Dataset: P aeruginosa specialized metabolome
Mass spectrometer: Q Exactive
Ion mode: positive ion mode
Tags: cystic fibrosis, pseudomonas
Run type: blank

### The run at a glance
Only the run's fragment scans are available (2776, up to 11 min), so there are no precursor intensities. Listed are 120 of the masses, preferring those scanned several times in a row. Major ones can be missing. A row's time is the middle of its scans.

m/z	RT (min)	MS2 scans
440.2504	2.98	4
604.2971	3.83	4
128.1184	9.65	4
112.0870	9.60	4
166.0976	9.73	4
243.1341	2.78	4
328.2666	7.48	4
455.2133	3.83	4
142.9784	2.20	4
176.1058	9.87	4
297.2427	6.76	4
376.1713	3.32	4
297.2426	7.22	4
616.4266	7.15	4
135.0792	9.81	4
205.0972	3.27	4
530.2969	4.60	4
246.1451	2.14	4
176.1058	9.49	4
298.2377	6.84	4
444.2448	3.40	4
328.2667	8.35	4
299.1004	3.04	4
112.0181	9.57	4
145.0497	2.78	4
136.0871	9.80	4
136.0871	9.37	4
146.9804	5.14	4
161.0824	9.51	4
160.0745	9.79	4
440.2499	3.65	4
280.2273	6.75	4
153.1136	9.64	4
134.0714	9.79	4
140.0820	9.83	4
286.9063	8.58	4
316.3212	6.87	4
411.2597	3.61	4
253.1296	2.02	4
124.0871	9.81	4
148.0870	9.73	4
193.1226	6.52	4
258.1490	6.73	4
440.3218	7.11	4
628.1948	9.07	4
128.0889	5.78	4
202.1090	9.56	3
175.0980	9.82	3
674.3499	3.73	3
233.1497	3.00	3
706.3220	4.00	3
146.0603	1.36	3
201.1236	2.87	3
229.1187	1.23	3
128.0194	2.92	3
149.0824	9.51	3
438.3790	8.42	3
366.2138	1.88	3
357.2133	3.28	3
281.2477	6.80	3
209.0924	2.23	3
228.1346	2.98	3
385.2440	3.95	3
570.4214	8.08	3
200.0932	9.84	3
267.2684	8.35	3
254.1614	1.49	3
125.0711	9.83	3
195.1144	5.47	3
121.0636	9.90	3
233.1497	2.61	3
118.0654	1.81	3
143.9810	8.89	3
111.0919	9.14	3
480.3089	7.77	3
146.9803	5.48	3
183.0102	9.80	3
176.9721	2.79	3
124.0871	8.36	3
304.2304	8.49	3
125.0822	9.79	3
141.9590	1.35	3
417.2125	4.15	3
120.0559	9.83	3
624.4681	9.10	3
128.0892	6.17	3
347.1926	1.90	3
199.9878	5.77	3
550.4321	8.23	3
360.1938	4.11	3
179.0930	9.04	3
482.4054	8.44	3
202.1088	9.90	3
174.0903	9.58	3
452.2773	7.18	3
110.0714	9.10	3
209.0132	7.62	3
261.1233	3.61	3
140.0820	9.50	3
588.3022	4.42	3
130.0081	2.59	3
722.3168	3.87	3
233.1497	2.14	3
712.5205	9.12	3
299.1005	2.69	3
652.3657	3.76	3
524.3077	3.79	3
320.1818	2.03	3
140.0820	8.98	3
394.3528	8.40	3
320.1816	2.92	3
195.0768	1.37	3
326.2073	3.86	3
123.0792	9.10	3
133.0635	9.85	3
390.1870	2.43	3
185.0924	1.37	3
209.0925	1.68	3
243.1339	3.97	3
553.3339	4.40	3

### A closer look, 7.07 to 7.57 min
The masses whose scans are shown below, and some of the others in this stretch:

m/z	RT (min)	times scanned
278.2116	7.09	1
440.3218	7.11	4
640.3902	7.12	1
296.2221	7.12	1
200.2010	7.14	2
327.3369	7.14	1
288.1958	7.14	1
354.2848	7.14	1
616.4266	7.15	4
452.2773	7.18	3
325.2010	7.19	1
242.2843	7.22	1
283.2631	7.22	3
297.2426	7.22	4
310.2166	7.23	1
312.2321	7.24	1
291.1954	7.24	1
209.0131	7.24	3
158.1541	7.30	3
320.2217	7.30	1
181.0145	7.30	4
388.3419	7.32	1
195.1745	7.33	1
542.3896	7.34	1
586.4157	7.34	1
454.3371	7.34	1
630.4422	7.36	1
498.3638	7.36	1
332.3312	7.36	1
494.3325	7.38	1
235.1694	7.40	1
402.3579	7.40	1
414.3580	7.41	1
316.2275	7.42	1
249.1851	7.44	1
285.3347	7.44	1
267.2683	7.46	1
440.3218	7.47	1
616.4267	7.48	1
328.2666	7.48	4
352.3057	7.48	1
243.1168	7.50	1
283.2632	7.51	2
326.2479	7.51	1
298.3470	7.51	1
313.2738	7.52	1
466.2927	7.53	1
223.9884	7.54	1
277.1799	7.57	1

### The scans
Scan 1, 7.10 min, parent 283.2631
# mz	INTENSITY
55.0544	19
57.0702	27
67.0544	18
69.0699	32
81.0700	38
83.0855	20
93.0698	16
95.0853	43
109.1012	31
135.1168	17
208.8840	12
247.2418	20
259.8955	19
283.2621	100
Ion C18H35O2+, likely [M+H]+ of C18H34O2; structure open. Estimated probability 0.78.
Peaks: m/z 55.0544 C4H7+ | m/z 57.0702 C4H9+ | m/z 67.0544 C5H7+ | m/z 69.0699 C5H9+ | m/z 81.0700 C6H9+ | m/z 83.0855 C6H11+ | m/z 93.0698 C7H9+ | m/z 95.0853 C7H11+ | m/z 109.1012 C8H13+ | m/z 135.1168 C10H15+ | m/z 247.2418 C18H31+ | m/z 283.2621 C18H35O2+ (precursor)

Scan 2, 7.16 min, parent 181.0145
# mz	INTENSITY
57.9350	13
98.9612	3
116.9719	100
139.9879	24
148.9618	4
Likely inorganic or metal-containing ion. Estimated probability 0.80.

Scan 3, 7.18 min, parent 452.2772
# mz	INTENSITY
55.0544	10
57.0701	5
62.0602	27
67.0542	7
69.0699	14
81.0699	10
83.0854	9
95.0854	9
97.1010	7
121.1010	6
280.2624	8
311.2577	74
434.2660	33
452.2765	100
Lipid: LPE 16:1 (C21H42NO7P, [M+H]+).
Peaks: m/z 55.0544 C4H7+ | m/z 57.0701 C4H9+ | m/z 62.0602 C2H8NO+ | m/z 67.0542 C5H7+ | m/z 69.0699 C5H9+ | m/z 81.0699 C6H9+ | m/z 83.0854 C6H11+ | m/z 95.0854 C7H11+ | m/z 97.1010 C7H13+ | m/z 121.1010 C9H13+ | m/z 280.2624 C18H34NO+ | m/z 311.2577 C19H35O3+ | m/z 434.2660 C21H41NO6P+ | m/z 452.2765 C21H43NO7P+ (precursor)

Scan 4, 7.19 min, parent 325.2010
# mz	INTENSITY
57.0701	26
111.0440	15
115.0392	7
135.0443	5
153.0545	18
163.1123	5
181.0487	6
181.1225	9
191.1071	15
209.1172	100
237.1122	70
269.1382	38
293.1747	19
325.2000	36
Ion C18H29O5+, likely [M+H]+ of C18H28O5; structure open. Estimated probability 0.82.
Peaks: m/z 57.0701 C4H9+ | m/z 111.0440 C6H7O2+ | m/z 115.0392 C5H7O3+ | m/z 135.0443 C8H7O2+ | m/z 153.0545 C8H9O3+ | m/z 163.1123 C11H15O+ | m/z 181.0487 C9H9O4+ | m/z 181.1225 C11H17O2+ | m/z 191.1071 C12H15O2+ | m/z 209.1172 C12H17O3+ | m/z 237.1122 C13H17O4+ | m/z 269.1382 C14H21O5+ | m/z 293.1747 C17H25O4+ | m/z 325.2000 C18H29O5+ (precursor)

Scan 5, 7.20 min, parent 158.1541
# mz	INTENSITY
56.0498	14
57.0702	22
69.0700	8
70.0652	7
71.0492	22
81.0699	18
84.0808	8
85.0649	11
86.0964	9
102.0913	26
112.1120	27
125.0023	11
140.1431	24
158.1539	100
Ion C9H20NO+, likely [M+H]+ of C9H19NO; structure open. Estimated probability 0.91.
Peaks: m/z 56.0498 C3H6N+ | m/z 57.0702 C4H9+ | m/z 69.0700 C5H9+ | m/z 70.0652 C4H8N+ | m/z 71.0492 C4H7O+ | m/z 81.0699 C6H9+ | m/z 84.0808 C5H10N+ | m/z 85.0649 C5H9O+ | m/z 86.0964 C5H12N+ | m/z 102.0913 C5H12NO+ | m/z 112.1120 C7H14N+ | m/z 140.1431 C9H18N+ | m/z 158.1539 C9H20NO+ (precursor)

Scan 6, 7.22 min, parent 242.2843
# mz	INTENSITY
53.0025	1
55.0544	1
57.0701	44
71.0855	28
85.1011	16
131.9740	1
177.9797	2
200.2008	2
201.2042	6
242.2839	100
Ion formula C16H36N+; adduct and structure open. Estimated probability 1.00.
Peaks: m/z 57.0701 C4H9+ | m/z 71.0855 C5H11+ | m/z 85.1011 C6H13+ | m/z 242.2839 C16H36N+ (precursor)

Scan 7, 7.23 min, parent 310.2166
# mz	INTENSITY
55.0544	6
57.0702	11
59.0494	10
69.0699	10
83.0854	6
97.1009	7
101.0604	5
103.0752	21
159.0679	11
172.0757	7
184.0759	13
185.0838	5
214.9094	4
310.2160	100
Fragments with one fitting formula: 103.0752 C5H11O2+, 97.1009 C7H13+, 83.0854 C6H11+, 69.0699 C5H9+, 59.0494 C3H7O+, 57.0702 C4H9+, 55.0544 C4H7+.

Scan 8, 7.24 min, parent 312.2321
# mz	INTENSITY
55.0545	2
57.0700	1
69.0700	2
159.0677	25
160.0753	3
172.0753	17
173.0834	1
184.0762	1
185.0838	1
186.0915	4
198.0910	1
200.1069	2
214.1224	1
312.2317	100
Ion C21H30NO+, likely [M+H]+ of C21H29NO; structure open. Estimated probability 0.96.
Candidates for C21H29NO [M+H]+, with the chance of each: 2-(3'-(2'-hexylcyclopropyl)propyl)-4-hydroxyquinoline, CCCCCCC1CC1CCCc1cc(=O)c2ccccc2[nH]1 8% | CCCCCCCCCC=CCc1cc(=O)c2ccccc2[nH]1 (in silico) 7% | other 85%
Peaks: m/z 55.0545 C4H7+ | m/z 69.0700 C5H9+ | m/z 159.0677 C10H9NO+• | m/z 160.0753 C10H10NO+ | m/z 172.0753 C11H10NO+ | m/z 184.0762 C12H10NO+ | m/z 186.0915 C12H12NO+ | m/z 200.1069 C13H14NO+ | m/z 312.2317 C21H30NO+ (precursor)

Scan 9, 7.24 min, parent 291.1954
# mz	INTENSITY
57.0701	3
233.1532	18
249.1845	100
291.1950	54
Ion formula C18H27O3+; adduct and structure open. Estimated probability 0.98.
Peaks: m/z 233.1532 C15H21O2+ | m/z 249.1845 C16H25O2+ | m/z 291.1950 C18H27O3+ (precursor)

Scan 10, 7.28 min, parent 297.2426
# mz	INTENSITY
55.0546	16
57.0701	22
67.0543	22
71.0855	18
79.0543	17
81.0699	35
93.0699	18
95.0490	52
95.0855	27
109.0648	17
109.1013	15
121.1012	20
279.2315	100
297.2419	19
Ion formula C18H33O3+; adduct and structure open. Estimated probability 1.00.
Peaks: m/z 55.0546 C4H7+ | m/z 57.0701 C4H9+ | m/z 67.0543 C5H7+ | m/z 71.0855 C5H11+ | m/z 79.0543 C6H7+ | m/z 81.0699 C6H9+ | m/z 93.0699 C7H9+ | m/z 95.0490 C6H7O+ | m/z 95.0855 C7H11+ | m/z 109.0648 C7H9O+ | m/z 109.1013 C8H13+ | m/z 121.1012 C9H13+ | m/z 279.2315 C18H31O2+ | m/z 297.2419 C18H33O3+ (precursor)

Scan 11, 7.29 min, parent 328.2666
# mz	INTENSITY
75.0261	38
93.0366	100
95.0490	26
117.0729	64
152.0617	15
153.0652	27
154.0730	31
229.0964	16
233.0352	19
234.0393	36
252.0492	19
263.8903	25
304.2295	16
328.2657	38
Fragments with one fitting formula: 95.0490 C6H7O+.

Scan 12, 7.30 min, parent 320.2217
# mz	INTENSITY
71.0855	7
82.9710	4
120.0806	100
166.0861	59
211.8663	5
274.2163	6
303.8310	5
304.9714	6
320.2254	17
[M+H]+ of C19H29NO3, probably Phe-C10:0, CCCCCCCCCC(=O)NC(Cc1ccccc1)C(=O)O. Estimated probability 0.76.
Candidates for C19H29NO3 [M+H]+, with the chance of each: Phe-C10:0, CCCCCCCCCC(=O)NC(Cc1ccccc1)C(=O)O 76% | other 24%
Peaks: m/z 71.0855 C5H11+ (piece *CCCCC) | m/z 120.0806 C8H10N+ phenylalanine immonium | m/z 166.0861 C9H12NO2+ (piece *NC(Cc1ccccc1)C(=O)O) | m/z 274.2163 C18H28NO+ | m/z 320.2254 C19H30NO3+ (precursor)

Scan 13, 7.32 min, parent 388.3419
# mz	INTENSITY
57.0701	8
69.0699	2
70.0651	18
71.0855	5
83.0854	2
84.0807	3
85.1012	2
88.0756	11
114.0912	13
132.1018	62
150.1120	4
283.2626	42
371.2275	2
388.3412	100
[M+H]+ of C22H45NO4; a weak lead is 2-[bis(2-hydroxyethyl)amino]ethyl hexadecanoate, CCCCCCCCCCCCCCCC(=O)OCCN(CCO)CCO or something close to it. Estimated probability 0.67. Class: Fatty Acyls.
Peaks: m/z 57.0701 C4H9+ | m/z 70.0651 C4H8N+ | m/z 71.0855 C5H11+ | m/z 84.0807 C5H10N+ | m/z 88.0756 C4H10NO+ | m/z 114.0912 C6H12NO+ | m/z 132.1018 C6H14NO2+ | m/z 150.1120 C6H16NO3+ | m/z 283.2626 C18H35O2+ | m/z 388.3412 C22H46NO4+ (precursor)

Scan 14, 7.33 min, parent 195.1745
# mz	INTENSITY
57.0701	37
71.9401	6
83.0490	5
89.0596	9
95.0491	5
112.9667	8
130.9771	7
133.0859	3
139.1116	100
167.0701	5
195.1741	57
Ion C13H23O+, likely [M+H]+ of C13H22O; structure open. Estimated probability 0.80.
Peaks: m/z 57.0701 C4H9+ | m/z 83.0490 C5H7O+ | m/z 95.0491 C6H7O+ | m/z 139.1116 C9H15O+ | m/z 195.1741 C13H23O+ (precursor)

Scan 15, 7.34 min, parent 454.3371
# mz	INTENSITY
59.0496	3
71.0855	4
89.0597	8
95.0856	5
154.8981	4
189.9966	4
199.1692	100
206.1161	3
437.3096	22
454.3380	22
[M+NH4]+ of C22H44O8, probably CCCCCCCCCC(=O)OCCOCCOCCOCCOCCOCCO. Estimated probability 0.75. Class: Fatty Acyls.
Candidates for C22H44O8 [M+NH4]+, with the chance of each: CCCCCCCCCC(=O)OCCOCCOCCOCCOCCOCCO 75% | other 25%
Peaks: m/z 89.0597 C4H9O2+ (piece *CCOCCO) | m/z 95.0856 C7H11+ | m/z 199.1692 C12H23O2+ (piece *CCOC(=O)CCCCCCCCC) | m/z 437.3096 C22H45O8+ | m/z 454.3380 C22H48NO8+ (precursor)

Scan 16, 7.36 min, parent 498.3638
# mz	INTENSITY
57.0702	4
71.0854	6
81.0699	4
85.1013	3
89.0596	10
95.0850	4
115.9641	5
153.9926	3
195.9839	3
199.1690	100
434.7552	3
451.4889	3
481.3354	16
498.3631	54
[M+NH4]+ of C24H48O9; best candidate, uncertain: CCCCCCCCCC(=O)OCCOCCOCCOCCOCCOCCOCCO. Estimated probability 0.68.
Candidates for C24H48O9 [M+NH4]+, with the chance of each: CCCCCCCCCC(=O)OCCOCCOCCOCCOCCOCCOCCO 68% | other 32%
Peaks: m/z 57.0702 C4H9+ | m/z 71.0854 C5H11+ | m/z 81.0699 C6H9+ | m/z 89.0596 C4H9O2+ | m/z 95.0850 C7H11+ | m/z 199.1690 C12H23O2+ | m/z 481.3354 C24H49O9+ | m/z 498.3631 C24H52NO9+ (precursor)

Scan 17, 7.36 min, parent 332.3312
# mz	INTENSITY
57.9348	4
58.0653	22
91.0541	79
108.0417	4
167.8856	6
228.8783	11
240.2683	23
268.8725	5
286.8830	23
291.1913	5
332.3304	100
Likely Benzyl-dimethyl-tetradecylammonium, CCCCCCCCCCCCCC[N+](C)(C)Cc1ccccc1 or a close isomer (C23H42N, [M]+). Estimated probability 0.87.
Peaks: m/z 58.0653 C3H8N+ | m/z 91.0541 C7H7+ | m/z 240.2683 C16H34N+ | m/z 332.3304 C23H42N+ (precursor)

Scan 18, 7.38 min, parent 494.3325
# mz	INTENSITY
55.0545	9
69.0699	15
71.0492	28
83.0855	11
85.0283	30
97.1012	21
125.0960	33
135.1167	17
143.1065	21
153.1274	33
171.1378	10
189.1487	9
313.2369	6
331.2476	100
[M+NH4]+ of C24H44O9; a weak lead is CCCCCCCCCC(CC(=O)O)OC(=O)CC(CCC)OC1OC(C)C(O)C(O)C1O or something close to it. Estimated probability 0.51.
Peaks: m/z 55.0545 C4H7+ | m/z 69.0699 C5H9+ | m/z 71.0492 C4H7O+ | m/z 83.0855 C6H11+ | m/z 85.0283 C4H5O2+ | m/z 97.1012 C7H13+ | m/z 125.0960 C8H13O+ | m/z 135.1167 C10H15+ | m/z 143.1065 C8H15O2+ | m/z 153.1274 C10H17O+ | m/z 171.1378 C10H19O2+ | m/z 189.1487 C10H21O3+ | m/z 313.2369 C18H33O4+ | m/z 331.2476 C18H35O5+

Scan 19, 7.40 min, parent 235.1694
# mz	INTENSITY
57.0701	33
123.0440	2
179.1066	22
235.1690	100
Ion formula C15H23O2+; adduct and structure open. Estimated probability 1.00.
Peaks: m/z 57.0701 C4H9+ | m/z 123.0440 C7H7O2+ | m/z 179.1066 C11H15O2+ | m/z 235.1690 C15H23O2+ (precursor)

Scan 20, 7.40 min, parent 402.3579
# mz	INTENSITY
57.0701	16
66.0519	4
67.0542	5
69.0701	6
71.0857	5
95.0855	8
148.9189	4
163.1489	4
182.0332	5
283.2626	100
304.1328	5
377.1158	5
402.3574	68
Ion formula C23H48NO4+; adduct and structure open. Estimated probability 0.99.
Candidates for C23H48NO4 [M]+, with the chance of each: 2-hexadecanoyloxyethyl-bis(2-hydroxyethyl)-methylazanium, CCCCCCCCCCCCCCCC(=O)OCC[N+](C)(CCO)CCO 37% | other 63%
Peaks: m/z 57.0701 C4H9+ | m/z 67.0542 C5H7+ | m/z 69.0701 C5H9+ | m/z 71.0857 C5H11+ | m/z 95.0855 C7H11+ | m/z 163.1489 C12H19+ | m/z 283.2626 C18H35O2+ | m/z 402.3574 C23H48NO4+ (precursor)

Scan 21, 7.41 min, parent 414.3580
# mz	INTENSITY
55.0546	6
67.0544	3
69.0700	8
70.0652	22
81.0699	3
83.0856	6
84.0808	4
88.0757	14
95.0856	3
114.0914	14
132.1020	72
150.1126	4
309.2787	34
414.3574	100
Ion formula C24H48NO4+; adduct and structure open. Estimated probability 1.00.
Peaks: m/z 55.0546 C4H7+ | m/z 69.0700 C5H9+ | m/z 70.0652 C4H8N+ | m/z 81.0699 C6H9+ | m/z 83.0856 C6H11+ | m/z 84.0808 C5H10N+ | m/z 88.0757 C4H10NO+ | m/z 95.0856 C7H11+ | m/z 114.0914 C6H12NO+ | m/z 132.1020 C6H14NO2+ | m/z 150.1126 C6H16NO3+ | m/z 309.2787 C20H37O2+ | m/z 414.3574 C24H48NO4+ (precursor)

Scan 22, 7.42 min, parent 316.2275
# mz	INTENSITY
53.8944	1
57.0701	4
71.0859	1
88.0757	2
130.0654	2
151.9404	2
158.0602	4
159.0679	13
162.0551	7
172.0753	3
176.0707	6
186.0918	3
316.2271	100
Ion formula C20H30NO2+; adduct and structure open. Estimated probability 0.99.
Candidates for C20H29NO2 [M+H]+, with the chance of each: CCCCCCCCCCCc1cc(O)c2ccccc2[n+]1[O-] (in silico) 11% | other 89%
Peaks: m/z 57.0701 C4H9+ | m/z 71.0859 C5H11+ | m/z 88.0757 C4H10NO+ | m/z 130.0654 C9H8N+ | m/z 158.0602 C10H8NO+ | m/z 159.0679 C10H9NO+• | m/z 162.0551 C9H8NO2+ | m/z 172.0753 C11H10NO+ | m/z 176.0707 C10H10NO2+ | m/z 186.0918 C12H12NO+ | m/z 316.2271 C20H30NO2+ (precursor)

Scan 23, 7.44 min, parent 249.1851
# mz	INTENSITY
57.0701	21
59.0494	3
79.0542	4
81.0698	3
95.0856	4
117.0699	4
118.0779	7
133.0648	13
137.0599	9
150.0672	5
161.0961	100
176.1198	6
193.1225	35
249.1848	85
Ion formula C16H25O2+; adduct and structure open. Estimated probability 0.99.
Peaks: m/z 57.0701 C4H9+ | m/z 133.0648 C9H9O+ | m/z 137.0599 C8H9O2+ | m/z 161.0961 C11H13O+ | m/z 193.1225 C12H17O2+ | m/z 249.1848 C16H25O2+ (precursor)

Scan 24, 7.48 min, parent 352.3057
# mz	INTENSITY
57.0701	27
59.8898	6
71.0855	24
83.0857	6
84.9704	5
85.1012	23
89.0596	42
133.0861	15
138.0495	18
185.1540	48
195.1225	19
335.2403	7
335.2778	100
Ion formula C18H42NO5+; adduct and structure open. Estimated probability 1.00.
Peaks: m/z 57.0701 C4H9+ | m/z 71.0855 C5H11+ | m/z 83.0857 C6H11+ | m/z 85.1012 C6H13+ | m/z 185.1540 C11H21O2+ | m/z 195.1225 C8H19O5+

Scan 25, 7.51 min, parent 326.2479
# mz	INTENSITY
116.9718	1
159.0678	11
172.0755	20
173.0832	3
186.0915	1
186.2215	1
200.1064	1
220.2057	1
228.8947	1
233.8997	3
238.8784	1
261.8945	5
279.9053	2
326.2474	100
Ion C22H32NO+, likely [M+H]+ of C22H31NO; structure open. Estimated probability 0.91. Class: Quinolines and derivatives.
Peaks: m/z 159.0678 C10H9NO+• | m/z 172.0755 C11H10NO+ | m/z 173.0832 C11H11NO+• | m/z 186.0915 C12H12NO+ | m/z 220.2057 C15H26N+ | m/z 326.2474 C22H32NO+ (precursor)

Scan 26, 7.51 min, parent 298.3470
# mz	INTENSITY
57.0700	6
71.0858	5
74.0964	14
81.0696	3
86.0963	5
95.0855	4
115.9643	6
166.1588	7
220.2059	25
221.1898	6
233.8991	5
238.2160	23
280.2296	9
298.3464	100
Ion formula probably C20H44N+.

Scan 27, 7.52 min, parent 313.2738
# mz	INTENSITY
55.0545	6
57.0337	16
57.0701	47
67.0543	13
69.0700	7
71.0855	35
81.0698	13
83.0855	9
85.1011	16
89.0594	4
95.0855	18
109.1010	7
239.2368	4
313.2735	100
Ion formula C19H37O3+; adduct and structure open. Possibly formed in the source. Estimated probability 1.00.
Peaks: m/z 55.0545 C4H7+ | m/z 57.0337 C3H5O+ | m/z 57.0701 C4H9+ | m/z 67.0543 C5H7+ | m/z 69.0700 C5H9+ | m/z 71.0855 C5H11+ | m/z 81.0698 C6H9+ | m/z 83.0855 C6H11+ | m/z 85.1011 C6H13+ | m/z 95.0855 C7H11+ | m/z 109.1010 C8H13+ | m/z 239.2368 C16H31O+ | m/z 313.2735 C19H37O3+ (precursor)

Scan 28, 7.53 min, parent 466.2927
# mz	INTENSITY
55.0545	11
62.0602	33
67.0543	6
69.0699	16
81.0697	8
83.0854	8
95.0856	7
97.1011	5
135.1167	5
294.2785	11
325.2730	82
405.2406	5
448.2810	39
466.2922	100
Fragments are those of a lysophosphatidylethanolamine. Mass fits LPE 17:1, C22H44NO7P, as [M+H]+. The chain is known only by its carbons and double bonds.
Peaks: m/z 55.0545 C4H7+ | m/z 62.0602 C2H8NO+ | m/z 67.0543 C5H7+ | m/z 69.0699 C5H9+ | m/z 81.0697 C6H9+ | m/z 83.0854 C6H11+ | m/z 95.0856 C7H11+ | m/z 97.1011 C7H13+ | m/z 135.1167 C10H15+ | m/z 294.2785 C19H36NO+ | m/z 325.2730 C20H37O3+ | m/z 405.2406 C20H38O6P+ | m/z 448.2810 C22H43NO6P+ | m/z 466.2922 C22H45NO7P+ (precursor)

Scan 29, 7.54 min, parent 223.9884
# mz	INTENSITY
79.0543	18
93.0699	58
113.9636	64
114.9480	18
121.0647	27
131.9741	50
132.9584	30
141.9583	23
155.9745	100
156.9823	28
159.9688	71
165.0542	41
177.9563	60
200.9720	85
Likely inorganic or metal-containing ion. Estimated probability 0.80.

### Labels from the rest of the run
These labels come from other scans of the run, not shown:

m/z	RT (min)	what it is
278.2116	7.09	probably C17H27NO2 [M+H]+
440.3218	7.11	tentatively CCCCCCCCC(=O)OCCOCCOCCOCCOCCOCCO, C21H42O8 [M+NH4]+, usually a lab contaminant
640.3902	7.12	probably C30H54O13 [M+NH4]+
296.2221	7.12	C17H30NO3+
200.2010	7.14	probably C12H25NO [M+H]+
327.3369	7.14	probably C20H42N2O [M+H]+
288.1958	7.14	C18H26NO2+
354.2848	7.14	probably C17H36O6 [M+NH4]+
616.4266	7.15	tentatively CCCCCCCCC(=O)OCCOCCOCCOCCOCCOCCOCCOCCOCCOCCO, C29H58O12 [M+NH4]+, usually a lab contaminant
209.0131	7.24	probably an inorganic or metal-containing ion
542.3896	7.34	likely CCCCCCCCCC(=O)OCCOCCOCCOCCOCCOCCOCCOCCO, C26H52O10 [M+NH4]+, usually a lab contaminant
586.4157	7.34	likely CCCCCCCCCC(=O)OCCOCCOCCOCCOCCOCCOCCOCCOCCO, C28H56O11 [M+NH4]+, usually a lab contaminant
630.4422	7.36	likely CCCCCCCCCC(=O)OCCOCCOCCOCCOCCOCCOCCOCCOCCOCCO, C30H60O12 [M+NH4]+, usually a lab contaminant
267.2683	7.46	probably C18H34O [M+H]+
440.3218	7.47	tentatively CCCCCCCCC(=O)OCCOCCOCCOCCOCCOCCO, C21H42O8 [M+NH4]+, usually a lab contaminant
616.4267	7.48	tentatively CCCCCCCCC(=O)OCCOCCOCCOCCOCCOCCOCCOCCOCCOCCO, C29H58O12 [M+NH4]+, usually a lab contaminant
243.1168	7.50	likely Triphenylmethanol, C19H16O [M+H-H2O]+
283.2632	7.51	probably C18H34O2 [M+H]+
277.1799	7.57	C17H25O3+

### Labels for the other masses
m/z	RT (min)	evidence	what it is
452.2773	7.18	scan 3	LPE 16:1, C21H42NO7P [M+H]+
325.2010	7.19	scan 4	probably C18H28O5 [M+H]+
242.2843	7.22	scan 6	C16H36N+
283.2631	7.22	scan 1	probably C18H34O2 [M+H]+
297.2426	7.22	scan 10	C18H33O3+
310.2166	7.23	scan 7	unknown
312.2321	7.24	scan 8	probably C21H29NO [M+H]+
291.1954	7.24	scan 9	C18H27O3+
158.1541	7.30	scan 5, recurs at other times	probably C9H19NO [M+H]+ (perhaps background, or a peak's tail)
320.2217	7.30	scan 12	likely Phe-C10:0, C19H29NO3 [M+H]+
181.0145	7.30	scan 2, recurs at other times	probably an inorganic or metal-containing ion (perhaps background, or a peak's tail)
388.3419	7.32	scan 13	tentatively 2-[bis(2-hydroxyethyl)amino]ethyl hexadecanoate or an isomer, C22H45NO4 [M+H]+, usually a lab contaminant
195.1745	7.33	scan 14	probably C13H22O [M+H]+
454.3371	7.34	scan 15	likely CCCCCCCCCC(=O)OCCOCCOCCOCCOCCOCCO, C22H44O8 [M+NH4]+, usually a lab contaminant
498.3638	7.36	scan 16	tentatively CCCCCCCCCC(=O)OCCOCCOCCOCCOCCOCCOCCO, C24H48O9 [M+NH4]+, usually a lab contaminant
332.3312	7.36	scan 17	likely Benzyl-dimethyl-tetradecylammonium or an isomer, C23H42N [M]+, usually a lab contaminant
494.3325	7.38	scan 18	tentatively CCCCCCCCCC(CC(=O)O)OC(=O)CC(CCC)OC1OC(C)C(O)C(O)C1O or an isomer, C24H44O9 [M+NH4]+
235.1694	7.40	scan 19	C15H23O2+
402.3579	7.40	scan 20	C23H48NO4+
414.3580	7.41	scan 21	C24H48NO4+
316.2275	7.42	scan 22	C20H30NO2+
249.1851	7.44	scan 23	C16H25O2+
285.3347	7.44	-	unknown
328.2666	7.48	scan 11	unknown
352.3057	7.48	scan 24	C18H42NO5+
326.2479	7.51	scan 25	probably C22H31NO [M+H]+
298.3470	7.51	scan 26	tentatively C20H44N+
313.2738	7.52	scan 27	C19H37O3+
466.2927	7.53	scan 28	LPE 17:1, C22H44NO7P [M+H]+
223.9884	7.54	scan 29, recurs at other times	probably an inorganic or metal-containing ion (perhaps background, or a peak's tail)